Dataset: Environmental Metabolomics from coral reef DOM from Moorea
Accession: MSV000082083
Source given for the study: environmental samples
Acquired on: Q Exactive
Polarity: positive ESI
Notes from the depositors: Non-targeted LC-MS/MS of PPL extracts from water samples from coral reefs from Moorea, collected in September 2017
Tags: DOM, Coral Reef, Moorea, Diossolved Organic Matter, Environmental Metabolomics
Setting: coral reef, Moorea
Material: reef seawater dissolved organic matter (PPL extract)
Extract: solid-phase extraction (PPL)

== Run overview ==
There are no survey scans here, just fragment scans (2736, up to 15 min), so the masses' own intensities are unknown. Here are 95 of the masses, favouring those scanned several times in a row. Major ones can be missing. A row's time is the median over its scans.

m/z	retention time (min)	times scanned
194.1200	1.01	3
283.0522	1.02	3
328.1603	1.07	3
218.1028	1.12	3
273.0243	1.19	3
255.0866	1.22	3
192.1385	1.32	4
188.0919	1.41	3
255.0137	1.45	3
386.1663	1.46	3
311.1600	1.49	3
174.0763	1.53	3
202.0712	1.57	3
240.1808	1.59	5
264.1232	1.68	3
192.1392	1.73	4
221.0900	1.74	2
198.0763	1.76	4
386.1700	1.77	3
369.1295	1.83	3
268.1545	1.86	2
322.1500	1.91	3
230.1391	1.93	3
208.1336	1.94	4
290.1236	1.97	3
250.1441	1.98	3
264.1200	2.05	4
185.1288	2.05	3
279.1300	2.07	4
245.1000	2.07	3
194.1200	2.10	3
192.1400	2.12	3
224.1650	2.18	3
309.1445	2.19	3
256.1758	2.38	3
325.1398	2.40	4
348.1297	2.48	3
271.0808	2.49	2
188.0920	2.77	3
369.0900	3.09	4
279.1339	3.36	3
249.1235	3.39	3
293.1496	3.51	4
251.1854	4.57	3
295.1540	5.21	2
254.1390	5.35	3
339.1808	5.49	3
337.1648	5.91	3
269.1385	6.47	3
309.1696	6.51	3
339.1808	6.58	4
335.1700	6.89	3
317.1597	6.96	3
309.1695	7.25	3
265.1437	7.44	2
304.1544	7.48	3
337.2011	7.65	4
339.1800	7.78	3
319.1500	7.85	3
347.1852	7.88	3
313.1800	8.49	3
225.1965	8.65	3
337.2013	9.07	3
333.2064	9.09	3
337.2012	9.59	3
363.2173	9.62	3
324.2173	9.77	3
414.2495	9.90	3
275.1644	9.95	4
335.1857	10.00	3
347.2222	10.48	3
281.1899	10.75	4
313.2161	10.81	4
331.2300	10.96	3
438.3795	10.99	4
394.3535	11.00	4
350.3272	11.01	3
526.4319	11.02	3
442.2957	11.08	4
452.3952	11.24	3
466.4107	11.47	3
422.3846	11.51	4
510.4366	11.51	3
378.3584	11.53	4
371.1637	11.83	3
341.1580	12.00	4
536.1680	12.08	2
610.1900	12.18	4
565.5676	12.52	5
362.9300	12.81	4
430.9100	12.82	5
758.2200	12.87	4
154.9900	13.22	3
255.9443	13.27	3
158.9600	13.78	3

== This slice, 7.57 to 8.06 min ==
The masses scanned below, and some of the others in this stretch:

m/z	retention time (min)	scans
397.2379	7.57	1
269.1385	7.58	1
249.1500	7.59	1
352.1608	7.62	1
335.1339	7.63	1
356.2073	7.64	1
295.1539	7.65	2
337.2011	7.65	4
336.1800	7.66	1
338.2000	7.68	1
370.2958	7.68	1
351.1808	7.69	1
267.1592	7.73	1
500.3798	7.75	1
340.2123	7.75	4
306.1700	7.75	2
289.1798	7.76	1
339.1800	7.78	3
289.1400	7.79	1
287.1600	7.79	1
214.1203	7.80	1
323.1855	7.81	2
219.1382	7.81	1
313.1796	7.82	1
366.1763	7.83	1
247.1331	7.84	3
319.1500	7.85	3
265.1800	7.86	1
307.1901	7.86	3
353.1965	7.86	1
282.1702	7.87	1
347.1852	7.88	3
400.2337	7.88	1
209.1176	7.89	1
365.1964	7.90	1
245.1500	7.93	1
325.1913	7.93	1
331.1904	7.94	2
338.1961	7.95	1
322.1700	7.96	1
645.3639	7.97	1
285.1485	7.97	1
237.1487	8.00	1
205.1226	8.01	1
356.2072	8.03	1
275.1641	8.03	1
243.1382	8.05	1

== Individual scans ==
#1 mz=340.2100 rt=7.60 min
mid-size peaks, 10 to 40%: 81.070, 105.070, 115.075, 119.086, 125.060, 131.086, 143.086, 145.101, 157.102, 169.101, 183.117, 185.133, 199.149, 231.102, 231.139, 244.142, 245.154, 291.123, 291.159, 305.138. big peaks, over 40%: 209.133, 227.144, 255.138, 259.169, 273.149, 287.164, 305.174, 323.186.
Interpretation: Small ions: 169.101 C13H13+, 157.102 C12H13+, 143.086 C11H11+, 125.060 C7H9O2+, 119.086 C9H11+, 115.075 C6H11O2+, 105.070 C8H9+, 81.070 C6H9+.

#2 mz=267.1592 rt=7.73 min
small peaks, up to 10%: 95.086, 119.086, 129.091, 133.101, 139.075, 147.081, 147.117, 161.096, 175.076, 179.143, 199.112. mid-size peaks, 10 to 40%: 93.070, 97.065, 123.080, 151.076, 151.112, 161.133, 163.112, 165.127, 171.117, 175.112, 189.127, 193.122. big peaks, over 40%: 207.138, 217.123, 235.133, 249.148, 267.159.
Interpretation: The ion is C15H23O4+.
Fragment ions:
m/z 93.070 C7H9+
m/z 95.086 C7H11+
m/z 97.065 C6H9O+
m/z 119.086 C9H11+
m/z 123.080 C8H11O+
m/z 129.091 C7H13O2+
m/z 133.101 C10H13+
m/z 139.075 C8H11O2+
m/z 147.081 C10H11O+
m/z 147.117 C11H15+
m/z 151.076 C9H11O2+
m/z 151.112 C10H15O+
m/z 161.096 C11H13O+
m/z 161.133 C12H17+
m/z 163.112 C11H15O+
m/z 165.127 C11H17O+
m/z 171.117 C13H15+
m/z 175.112 C12H15O+ loss of C3H8O3
m/z 179.143 C12H19O+ loss of C3H4O3
m/z 189.127 C13H17O+ loss of C2H6O3
m/z 193.122 C12H17O2+ loss of C3H6O2
m/z 199.112 C14H15O+
m/z 207.138 C13H19O2+ loss of C2H4O2
m/z 217.123 C14H17O2+
m/z 235.133 C14H19O3+ loss of CH4O
m/z 249.148 C15H21O3+ loss of H2O
m/z 267.159 C15H23O4+ (precursor)

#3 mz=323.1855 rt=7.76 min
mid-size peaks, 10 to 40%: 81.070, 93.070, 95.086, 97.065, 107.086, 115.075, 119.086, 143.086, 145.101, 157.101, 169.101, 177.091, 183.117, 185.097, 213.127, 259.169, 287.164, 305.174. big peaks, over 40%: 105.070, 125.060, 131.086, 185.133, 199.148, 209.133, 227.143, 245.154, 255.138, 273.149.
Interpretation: The ion is C18H27O5+.
Fragment ions:
m/z 81.070 C6H9+
m/z 93.070 C7H9+
m/z 95.086 C7H11+
m/z 97.065 C6H9O+
m/z 105.070 C8H9+
m/z 107.086 C8H11+
m/z 115.075 C6H11O2+
m/z 119.086 C9H11+
m/z 125.060 C7H9O2+
m/z 143.086 C11H11+
m/z 157.101 C12H13+
m/z 169.101 C13H13+
m/z 177.091 C11H13O2+
m/z 185.133 C14H17+
m/z 199.148 C15H19+
m/z 209.133 C16H17+
m/z 213.127 C15H17O+
m/z 227.143 C16H19O+
m/z 245.154 C16H21O2+ loss of C2H6O3
m/z 255.138 C17H19O2+
m/z 259.169 C17H23O2+ loss of CH2O2 + H2O
m/z 273.149 C17H21O3+
m/z 287.164 C18H23O3+ loss of 2 H2O
m/z 305.174 C18H25O4+ loss of H2O

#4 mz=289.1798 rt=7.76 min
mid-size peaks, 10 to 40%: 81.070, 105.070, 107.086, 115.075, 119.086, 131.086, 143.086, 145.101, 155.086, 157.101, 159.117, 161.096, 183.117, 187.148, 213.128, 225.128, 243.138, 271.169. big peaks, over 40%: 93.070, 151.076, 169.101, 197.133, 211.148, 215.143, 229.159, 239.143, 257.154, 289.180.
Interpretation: The ion is C18H25O3+.
Fragment ions:
m/z 81.070 C6H9+
m/z 93.070 C7H9+
m/z 105.070 C8H9+
m/z 107.086 C8H11+
m/z 115.075 C6H11O2+
m/z 119.086 C9H11+
m/z 143.086 C11H11+
m/z 151.076 C9H11O2+
m/z 155.086 C12H11+
m/z 157.101 C12H13+
m/z 159.117 C12H15+
m/z 161.096 C11H13O+
m/z 169.101 C13H13+
m/z 183.117 C14H15+
m/z 187.148 C14H19+
m/z 197.133 C15H17+ loss of C3H8O3
m/z 211.148 C16H19+ loss of C2H6O3
m/z 213.128 C15H17O+ loss of C3H8O2
m/z 215.143 C15H19O+ loss of C3H6O2
m/z 225.128 C16H17O+
m/z 229.159 C16H21O+ loss of C2H4O2
m/z 239.143 C17H19O+
m/z 243.138 C16H19O2+ loss of C2H6O
m/z 257.154 C17H21O2+ loss of CH4O
m/z 271.169 C18H23O2+ loss of H2O
m/z 289.180 C18H25O3+ (precursor)

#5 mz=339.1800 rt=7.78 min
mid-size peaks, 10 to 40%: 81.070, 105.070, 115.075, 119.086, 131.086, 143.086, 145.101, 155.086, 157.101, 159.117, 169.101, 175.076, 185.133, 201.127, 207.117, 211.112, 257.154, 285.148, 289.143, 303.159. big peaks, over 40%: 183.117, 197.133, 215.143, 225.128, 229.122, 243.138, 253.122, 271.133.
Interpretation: C18H27O6+; most likely C18H26O6 as [M+H]+. No structure assigned.
Fragment ions:
m/z 81.070 C6H9+
m/z 105.070 C8H9+
m/z 115.075 C6H11O2+
m/z 119.086 C9H11+
m/z 143.086 C11H11+
m/z 155.086 C12H11+
m/z 157.101 C12H13+
m/z 159.117 C12H15+
m/z 169.101 C13H13+
m/z 175.076 C11H11O2+
m/z 183.117 C14H15+
m/z 185.133 C14H17+
m/z 197.133 C15H17+
m/z 201.127 C14H17O+
m/z 207.117 C16H15+
m/z 211.112 C15H15O+
m/z 215.143 C15H19O+
m/z 225.128 C16H17O+
m/z 229.122 C15H17O2+
m/z 243.138 C16H19O2+
m/z 253.122 C17H17O2+
m/z 257.154 C17H21O2+
m/z 271.133 C17H19O3+
m/z 285.148 C18H21O3+ loss of 3 H2O
m/z 289.143 C17H21O4+
m/z 303.159 C18H23O4+ loss of 2 H2O

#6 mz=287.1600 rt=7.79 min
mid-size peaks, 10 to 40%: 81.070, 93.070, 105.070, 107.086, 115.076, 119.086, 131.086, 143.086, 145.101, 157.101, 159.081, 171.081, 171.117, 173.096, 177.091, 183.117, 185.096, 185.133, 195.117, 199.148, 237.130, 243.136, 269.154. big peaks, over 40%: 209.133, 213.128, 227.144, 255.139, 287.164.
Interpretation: Small ions: 119.086 C9H11+, 115.076 C6H11O2+, 107.086 C8H11+, 105.070 C8H9+, 93.070 C7H9+, 81.070 C6H9+.

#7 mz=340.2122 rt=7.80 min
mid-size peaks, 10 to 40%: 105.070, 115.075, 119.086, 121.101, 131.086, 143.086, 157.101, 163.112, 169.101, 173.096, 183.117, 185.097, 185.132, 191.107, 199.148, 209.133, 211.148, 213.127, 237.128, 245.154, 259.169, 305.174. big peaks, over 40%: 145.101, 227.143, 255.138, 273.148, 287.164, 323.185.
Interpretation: C18H30NO5+; most likely C18H26O5 as [M+NH4]+. No structure assigned.
Fragment ions:
m/z 105.070 C8H9+
m/z 115.075 C6H11O2+
m/z 119.086 C9H11+
m/z 121.101 C9H13+
m/z 143.086 C11H11+
m/z 157.101 C12H13+
m/z 163.112 C11H15O+
m/z 169.101 C13H13+
m/z 173.096 C12H13O+
m/z 183.117 C14H15+
m/z 185.097 C13H13O+
m/z 185.132 C14H17+
m/z 191.107 C12H15O2+
m/z 199.148 C15H19+
m/z 209.133 C16H17+
m/z 211.148 C16H19+
m/z 213.127 C15H17O+
m/z 227.143 C16H19O+
m/z 237.128 C17H17O+
m/z 245.154 C16H21O2+
m/z 255.138 C17H19O2+
m/z 259.169 C17H23O2+
m/z 273.148 C17H21O3+
m/z 287.164 C18H23O3+ loss of 2 H2O + NH3
m/z 305.174 C18H25O4+ loss of H2O + NH3
m/z 323.185 C18H27O5+ loss of NH3

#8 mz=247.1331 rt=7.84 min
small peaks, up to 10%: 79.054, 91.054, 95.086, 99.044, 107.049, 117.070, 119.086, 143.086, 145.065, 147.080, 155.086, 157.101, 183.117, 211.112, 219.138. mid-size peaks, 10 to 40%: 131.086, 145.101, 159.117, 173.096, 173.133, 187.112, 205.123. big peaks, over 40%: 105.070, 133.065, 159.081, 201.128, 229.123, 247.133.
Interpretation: The ion is C15H19O3+.
Fragment ions:
m/z 95.086 C7H11+
m/z 99.044 C5H7O2+
m/z 105.070 C8H9+
m/z 119.086 C9H11+
m/z 133.065 C9H9O+
m/z 143.086 C11H11+
m/z 145.065 C10H9O+
m/z 147.080 C10H11O+
m/z 155.086 C12H11+ loss of C3H8O3
m/z 159.081 C11H11O+ loss of C4H8O2
m/z 159.117 C12H15+ loss of C3H4O3
m/z 173.096 C12H13O+ loss of C3H6O2
m/z 173.133 C13H17+ loss of C2H2O3
m/z 183.117 C14H15+ loss of CH2O2 + H2O
m/z 187.112 C13H15O+ loss of C2H4O2
m/z 201.128 C14H17O+ loss of CH2O2
m/z 205.123 C13H17O2+ loss of C2H2O
m/z 211.112 C15H15O+ loss of 2 H2O
m/z 229.123 C15H17O2+ loss of H2O
m/z 247.133 C15H19O3+ (precursor)

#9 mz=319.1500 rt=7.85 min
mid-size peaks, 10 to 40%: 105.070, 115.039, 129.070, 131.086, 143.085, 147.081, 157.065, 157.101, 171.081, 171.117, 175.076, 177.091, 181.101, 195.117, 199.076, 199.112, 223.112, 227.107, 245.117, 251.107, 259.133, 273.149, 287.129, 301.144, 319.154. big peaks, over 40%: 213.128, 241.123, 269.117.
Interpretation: Likely calcium adduct ion: CaC13H29NO3S+.

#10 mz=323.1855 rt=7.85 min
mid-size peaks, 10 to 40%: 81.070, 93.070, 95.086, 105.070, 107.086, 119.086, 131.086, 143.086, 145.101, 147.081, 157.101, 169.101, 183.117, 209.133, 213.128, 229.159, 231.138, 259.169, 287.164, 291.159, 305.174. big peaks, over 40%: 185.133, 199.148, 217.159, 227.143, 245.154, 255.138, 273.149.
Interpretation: The ion is C18H27O5+.
Fragment ions:
m/z 81.070 C6H9+
m/z 93.070 C7H9+
m/z 95.086 C7H11+
m/z 105.070 C8H9+
m/z 107.086 C8H11+
m/z 119.086 C9H11+
m/z 143.086 C11H11+
m/z 147.081 C10H11O+
m/z 157.101 C12H13+
m/z 169.101 C13H13+
m/z 185.133 C14H17+
m/z 199.148 C15H19+
m/z 209.133 C16H17+
m/z 213.128 C15H17O+
m/z 217.159 C15H21O+
m/z 227.143 C16H19O+
m/z 229.159 C16H21O+ loss of C2H6O4
m/z 231.138 C15H19O2+ loss of C3H8O3
m/z 245.154 C16H21O2+ loss of C2H6O3
m/z 255.138 C17H19O2+
m/z 259.169 C17H23O2+ loss of CH2O2 + H2O
m/z 273.149 C17H21O3+
m/z 287.164 C18H23O3+ loss of 2 H2O
m/z 291.159 C17H23O4+ loss of CH4O
m/z 305.174 C18H25O4+ loss of H2O

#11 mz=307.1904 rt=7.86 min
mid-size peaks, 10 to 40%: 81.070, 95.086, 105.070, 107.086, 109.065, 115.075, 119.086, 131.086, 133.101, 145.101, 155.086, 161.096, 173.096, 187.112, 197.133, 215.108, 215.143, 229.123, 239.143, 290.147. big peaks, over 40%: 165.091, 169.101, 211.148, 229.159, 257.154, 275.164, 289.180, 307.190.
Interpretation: The ion is C18H27O4+.
Fragment ions:
m/z 81.070 C6H9+
m/z 95.086 C7H11+
m/z 105.070 C8H9+
m/z 107.086 C8H11+
m/z 109.065 C7H9O+
m/z 115.075 C6H11O2+
m/z 119.086 C9H11+
m/z 133.101 C10H13+
m/z 155.086 C12H11+
m/z 161.096 C11H13O+
m/z 165.091 C10H13O2+
m/z 173.096 C12H13O+
m/z 187.112 C13H15O+
m/z 197.133 C15H17+
m/z 211.148 C16H19+
m/z 215.143 C15H19O+ loss of C3H8O3
m/z 229.123 C15H17O2+
m/z 229.159 C16H21O+ loss of C2H6O3
m/z 239.143 C17H19O+
m/z 257.154 C17H21O2+
m/z 275.164 C17H23O3+ loss of CH4O
m/z 289.180 C18H25O3+ loss of H2O
m/z 307.190 C18H27O4+ (precursor)

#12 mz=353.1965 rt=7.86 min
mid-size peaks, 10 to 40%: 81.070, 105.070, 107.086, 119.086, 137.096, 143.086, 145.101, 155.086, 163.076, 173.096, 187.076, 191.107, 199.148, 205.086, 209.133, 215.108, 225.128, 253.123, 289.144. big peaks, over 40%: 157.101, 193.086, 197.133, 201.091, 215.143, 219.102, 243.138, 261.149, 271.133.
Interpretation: C19H29O6+; most likely C19H28O6 as [M+H]+. No structure assigned.
Fragment ions:
m/z 81.070 C6H9+
m/z 105.070 C8H9+
m/z 107.086 C8H11+
m/z 119.086 C9H11+
m/z 137.096 C9H13O+
m/z 143.086 C11H11+
m/z 155.086 C12H11+
m/z 157.101 C12H13+
m/z 163.076 C10H11O2+
m/z 173.096 C12H13O+
m/z 187.076 C12H11O2+
m/z 191.107 C12H15O2+
m/z 193.086 C11H13O3+
m/z 199.148 C15H19+
m/z 205.086 C12H13O3+
m/z 209.133 C16H17+
m/z 215.143 C15H19O+
m/z 219.102 C13H15O3+
m/z 225.128 C16H17O+
m/z 243.138 C16H19O2+
m/z 253.123 C17H17O2+
m/z 261.149 C16H21O3+ loss of C3H8O3
m/z 271.133 C17H19O3+
m/z 289.144 C17H21O4+

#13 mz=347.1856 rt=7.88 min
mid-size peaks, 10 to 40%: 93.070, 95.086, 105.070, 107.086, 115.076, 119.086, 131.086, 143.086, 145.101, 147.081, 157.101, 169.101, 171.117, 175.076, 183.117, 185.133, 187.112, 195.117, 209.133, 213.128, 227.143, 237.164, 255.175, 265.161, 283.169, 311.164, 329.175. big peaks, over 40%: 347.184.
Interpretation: The ion is C20H27O5+.
Fragment ions:
m/z 93.070 C7H9+
m/z 95.086 C7H11+
m/z 105.070 C8H9+
m/z 107.086 C8H11+
m/z 115.076 C6H11O2+
m/z 119.086 C9H11+
m/z 143.086 C11H11+
m/z 147.081 C10H11O+
m/z 157.101 C12H13+
m/z 169.101 C13H13+
m/z 171.117 C13H15+
m/z 175.076 C11H11O2+
m/z 183.117 C14H15+
m/z 185.133 C14H17+
m/z 187.112 C13H15O+
m/z 195.117 C15H15+
m/z 209.133 C16H17+
m/z 213.128 C15H17O+
m/z 227.143 C16H19O+
m/z 237.164 C18H21+
m/z 255.175 C18H23O+ loss of C2H4O4
m/z 283.169 C19H23O2+ loss of CH2O2 + H2O
m/z 311.164 C20H23O3+ loss of 2 H2O
m/z 329.175 C20H25O4+ loss of H2O
m/z 347.184 C20H27O5+ (precursor)

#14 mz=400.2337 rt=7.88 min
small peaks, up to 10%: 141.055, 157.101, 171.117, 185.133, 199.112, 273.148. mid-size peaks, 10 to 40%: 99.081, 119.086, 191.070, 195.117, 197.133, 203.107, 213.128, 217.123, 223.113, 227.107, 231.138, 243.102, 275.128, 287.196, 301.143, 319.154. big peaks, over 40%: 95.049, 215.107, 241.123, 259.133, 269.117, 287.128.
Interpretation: C20H34NO7+; most likely C20H30O7 as [M+NH4]+. No structure assigned.
Fragment ions:
m/z 95.049 C6H7O+
m/z 99.081 C6H11O+
m/z 119.086 C9H11+
m/z 141.055 C7H9O3+
m/z 157.101 C12H13+
m/z 171.117 C13H15+
m/z 185.133 C14H17+
m/z 191.070 C11H11O3+
m/z 195.117 C15H15+
m/z 197.133 C15H17+
m/z 199.112 C14H15O+
m/z 203.107 C13H15O2+
m/z 213.128 C15H17O+
m/z 215.107 C14H15O2+
m/z 217.123 C14H17O2+
m/z 269.117 C17H17O3+
m/z 273.148 C17H21O3+
m/z 287.128 C17H19O4+
m/z 301.143 C18H21O4+
m/z 319.154 C18H23O5+

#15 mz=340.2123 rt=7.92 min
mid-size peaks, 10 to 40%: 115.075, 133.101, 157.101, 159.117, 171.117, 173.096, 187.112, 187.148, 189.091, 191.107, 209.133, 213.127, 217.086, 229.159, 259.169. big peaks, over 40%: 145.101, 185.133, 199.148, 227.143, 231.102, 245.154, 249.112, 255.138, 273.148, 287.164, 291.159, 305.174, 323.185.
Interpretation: The ion is C18H30NO5+.
Fragment ions:
m/z 115.075 C6H11O2+
m/z 133.101 C10H13+
m/z 157.101 C12H13+
m/z 159.117 C12H15+
m/z 171.117 C13H15+
m/z 173.096 C12H13O+
m/z 185.133 C14H17+
m/z 187.112 C13H15O+
m/z 187.148 C14H19+
m/z 191.107 C12H15O2+
m/z 199.148 C15H19+
m/z 209.133 C16H17+
m/z 213.127 C15H17O+
m/z 227.143 C16H19O+
m/z 229.159 C16H21O+
m/z 245.154 C16H21O2+
m/z 255.138 C17H19O2+
m/z 259.169 C17H23O2+
m/z 273.148 C17H21O3+
m/z 287.164 C18H23O3+ loss of 2 H2O + NH3
m/z 291.159 C17H23O4+
m/z 305.174 C18H25O4+ loss of H2O + NH3
m/z 323.185 C18H27O5+ loss of NH3

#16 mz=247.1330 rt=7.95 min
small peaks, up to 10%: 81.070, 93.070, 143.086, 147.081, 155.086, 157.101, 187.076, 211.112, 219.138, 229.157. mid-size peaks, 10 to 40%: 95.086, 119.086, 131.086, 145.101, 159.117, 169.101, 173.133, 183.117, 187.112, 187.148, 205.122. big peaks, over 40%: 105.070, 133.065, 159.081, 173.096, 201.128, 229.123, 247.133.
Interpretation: The ion is C15H19O3+.
Fragment ions:
m/z 81.070 C6H9+
m/z 93.070 C7H9+
m/z 95.086 C7H11+
m/z 105.070 C8H9+
m/z 119.086 C9H11+
m/z 133.065 C9H9O+
m/z 143.086 C11H11+
m/z 147.081 C10H11O+
m/z 155.086 C12H11+ loss of C3H8O3
m/z 157.101 C12H13+ loss of C3H6O3
m/z 159.081 C11H11O+ loss of C4H8O2
m/z 159.117 C12H15+ loss of C3H4O3
m/z 169.101 C13H13+ loss of C2H6O3
m/z 173.096 C12H13O+ loss of C3H6O2
m/z 173.133 C13H17+ loss of C2H2O3
m/z 183.117 C14H15+ loss of CH2O2 + H2O
m/z 187.076 C12H11O2+ loss of C3H8O
m/z 187.112 C13H15O+ loss of C2H4O2
m/z 201.128 C14H17O+ loss of CH2O2
m/z 205.122 C13H17O2+ loss of C2H2O
m/z 211.112 C15H15O+ loss of 2 H2O
m/z 219.138 C14H19O2+ loss of CO
m/z 229.123 C15H17O2+ loss of H2O
m/z 247.133 C15H19O3+ (precursor)

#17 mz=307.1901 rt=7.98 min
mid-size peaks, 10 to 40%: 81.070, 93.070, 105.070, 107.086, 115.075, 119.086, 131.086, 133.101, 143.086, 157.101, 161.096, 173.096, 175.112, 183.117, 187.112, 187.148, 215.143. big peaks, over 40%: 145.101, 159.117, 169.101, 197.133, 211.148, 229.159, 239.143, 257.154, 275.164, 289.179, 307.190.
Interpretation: The ion is C18H27O4+.
Fragment ions:
m/z 81.070 C6H9+
m/z 93.070 C7H9+
m/z 105.070 C8H9+
m/z 107.086 C8H11+
m/z 115.075 C6H11O2+
m/z 119.086 C9H11+
m/z 133.101 C10H13+
m/z 143.086 C11H11+
m/z 157.101 C12H13+
m/z 159.117 C12H15+
m/z 161.096 C11H13O+
m/z 173.096 C12H13O+
m/z 175.112 C12H15O+
m/z 187.112 C13H15O+
m/z 187.148 C14H19+
m/z 197.133 C15H17+
m/z 211.148 C16H19+
m/z 215.143 C15H19O+ loss of C3H8O3
m/z 229.159 C16H21O+ loss of C2H6O3
m/z 239.143 C17H19O+
m/z 257.154 C17H21O2+
m/z 275.164 C17H23O3+ loss of CH4O
m/z 289.179 C18H25O3+ loss of H2O
m/z 307.190 C18H27O4+ (precursor)

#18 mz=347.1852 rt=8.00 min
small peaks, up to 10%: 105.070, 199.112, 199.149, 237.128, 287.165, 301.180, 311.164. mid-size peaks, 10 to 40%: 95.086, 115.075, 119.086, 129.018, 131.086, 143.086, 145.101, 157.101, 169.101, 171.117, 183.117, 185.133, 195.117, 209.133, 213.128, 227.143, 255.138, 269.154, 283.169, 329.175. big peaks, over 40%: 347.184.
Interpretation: The ion is C20H27O5+.
Fragment ions:
m/z 95.086 C7H11+
m/z 105.070 C8H9+
m/z 115.075 C6H11O2+
m/z 119.086 C9H11+
m/z 129.018 C5H5O4+
m/z 143.086 C11H11+
m/z 157.101 C12H13+
m/z 169.101 C13H13+
m/z 171.117 C13H15+
m/z 183.117 C14H15+
m/z 185.133 C14H17+
m/z 195.117 C15H15+
m/z 199.112 C14H15O+
m/z 199.149 C15H19+
m/z 209.133 C16H17+
m/z 213.128 C15H17O+
m/z 227.143 C16H19O+
m/z 237.128 C17H17O+
m/z 255.138 C17H19O2+ loss of C3H8O3
m/z 269.154 C18H21O2+ loss of C2H6O3
m/z 283.169 C19H23O2+ loss of CH2O2 + H2O
m/z 287.165 C18H23O3+ loss of C2H4O2
m/z 301.180 C19H25O3+ loss of CH2O2
m/z 311.164 C20H23O3+ loss of 2 H2O
m/z 329.175 C20H25O4+ loss of H2O
m/z 347.184 C20H27O5+ (precursor)

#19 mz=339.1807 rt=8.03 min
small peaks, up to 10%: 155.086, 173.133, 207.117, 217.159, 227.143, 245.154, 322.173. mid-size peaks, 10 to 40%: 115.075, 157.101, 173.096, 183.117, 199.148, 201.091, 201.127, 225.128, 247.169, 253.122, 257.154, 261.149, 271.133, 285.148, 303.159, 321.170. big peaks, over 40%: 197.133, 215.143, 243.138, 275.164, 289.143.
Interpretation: The ion is C18H27O6+.
Fragment ions:
m/z 115.075 C6H11O2+
m/z 155.086 C12H11+
m/z 157.101 C12H13+
m/z 173.096 C12H13O+
m/z 173.133 C13H17+
m/z 183.117 C14H15+
m/z 197.133 C15H17+
m/z 199.148 C15H19+
m/z 201.127 C14H17O+
m/z 207.117 C16H15+
m/z 215.143 C15H19O+
m/z 217.159 C15H21O+
m/z 225.128 C16H17O+
m/z 227.143 C16H19O+
m/z 243.138 C16H19O2+
m/z 245.154 C16H21O2+ loss of C2H6O4
m/z 247.169 C16H23O2+ loss of C2H4O4
m/z 253.122 C17H17O2+
m/z 257.154 C17H21O2+
m/z 261.149 C16H21O3+ loss of C2H6O3
m/z 271.133 C17H19O3+
m/z 275.164 C17H23O3+ loss of CH2O2 + H2O
m/z 285.148 C18H21O3+ loss of 3 H2O
m/z 289.143 C17H21O4+
m/z 303.159 C18H23O4+ loss of 2 H2O
m/z 321.170 C18H25O5+ loss of H2O

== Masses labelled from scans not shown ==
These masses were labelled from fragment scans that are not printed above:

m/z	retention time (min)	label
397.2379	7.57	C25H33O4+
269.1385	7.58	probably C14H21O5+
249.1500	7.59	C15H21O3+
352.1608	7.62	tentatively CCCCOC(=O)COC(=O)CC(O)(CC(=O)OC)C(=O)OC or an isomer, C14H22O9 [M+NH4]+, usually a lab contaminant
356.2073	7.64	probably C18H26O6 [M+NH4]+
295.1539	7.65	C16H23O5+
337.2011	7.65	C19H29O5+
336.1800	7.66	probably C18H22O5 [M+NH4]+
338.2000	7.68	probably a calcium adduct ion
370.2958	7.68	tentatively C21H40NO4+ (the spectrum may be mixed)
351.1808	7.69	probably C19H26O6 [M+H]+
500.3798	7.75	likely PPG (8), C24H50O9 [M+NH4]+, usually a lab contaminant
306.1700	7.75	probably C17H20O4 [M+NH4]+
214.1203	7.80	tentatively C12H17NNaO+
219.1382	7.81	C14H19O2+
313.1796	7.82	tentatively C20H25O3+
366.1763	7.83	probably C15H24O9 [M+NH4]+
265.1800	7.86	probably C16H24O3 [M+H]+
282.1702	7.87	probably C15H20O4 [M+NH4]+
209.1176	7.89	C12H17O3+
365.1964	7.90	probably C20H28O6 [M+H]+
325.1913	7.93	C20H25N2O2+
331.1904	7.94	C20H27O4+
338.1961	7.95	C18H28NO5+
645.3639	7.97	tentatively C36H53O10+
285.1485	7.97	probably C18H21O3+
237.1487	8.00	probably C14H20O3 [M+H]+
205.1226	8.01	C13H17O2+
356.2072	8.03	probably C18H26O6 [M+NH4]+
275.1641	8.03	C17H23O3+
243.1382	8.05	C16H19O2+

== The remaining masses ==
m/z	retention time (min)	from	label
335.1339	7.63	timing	probably [M+H]+ of the molecule that gives 352.1608 (tentatively CCCCOC(=O)COC(=O)CC(O)(CC(=O)OC)C(=O)OC or an isomer), usually a lab contaminant
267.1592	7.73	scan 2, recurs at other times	C15H23O4+ (perhaps background, or a peak's tail)
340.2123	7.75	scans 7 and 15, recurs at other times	probably C18H26O5 [M+NH4]+ (perhaps background, or a peak's tail)
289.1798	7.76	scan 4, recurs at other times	C18H25O3+ (perhaps background, or a peak's tail)
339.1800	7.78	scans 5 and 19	probably C18H26O6 [M+H]+
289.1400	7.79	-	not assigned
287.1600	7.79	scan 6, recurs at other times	not assigned (perhaps background, or a peak's tail)
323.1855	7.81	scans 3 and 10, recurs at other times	C18H27O5+ (perhaps background, or a peak's tail)
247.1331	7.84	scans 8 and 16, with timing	probably [M+H-H2O]+ of the molecule that gives 282.1702 (C15H20O4)
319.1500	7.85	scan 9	probably a calcium adduct ion
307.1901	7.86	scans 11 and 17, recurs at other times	C18H27O4+ (perhaps background, or a peak's tail)
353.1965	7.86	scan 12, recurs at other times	probably C19H28O6 [M+H]+ (perhaps background, or a peak's tail)
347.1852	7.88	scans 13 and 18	C20H27O5+
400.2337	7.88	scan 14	probably C20H30O7 [M+NH4]+
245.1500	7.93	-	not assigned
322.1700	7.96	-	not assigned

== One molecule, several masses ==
- At 7.62 min, 2 masses probably come from one molecule, tentatively CCCCOC(=O)COC(=O)CC(O)(CC(=O)OC)C(=O)OC or an isomer (C14H22O9), usually a lab contaminant: 352.1608 [M+NH4]+ and 335.1339 [M+H]+.
- At 7.87 min, 2 masses probably come from one molecule, C15H20O4: 282.1702 [M+NH4]+ and 247.1331 [M+H-H2O]+.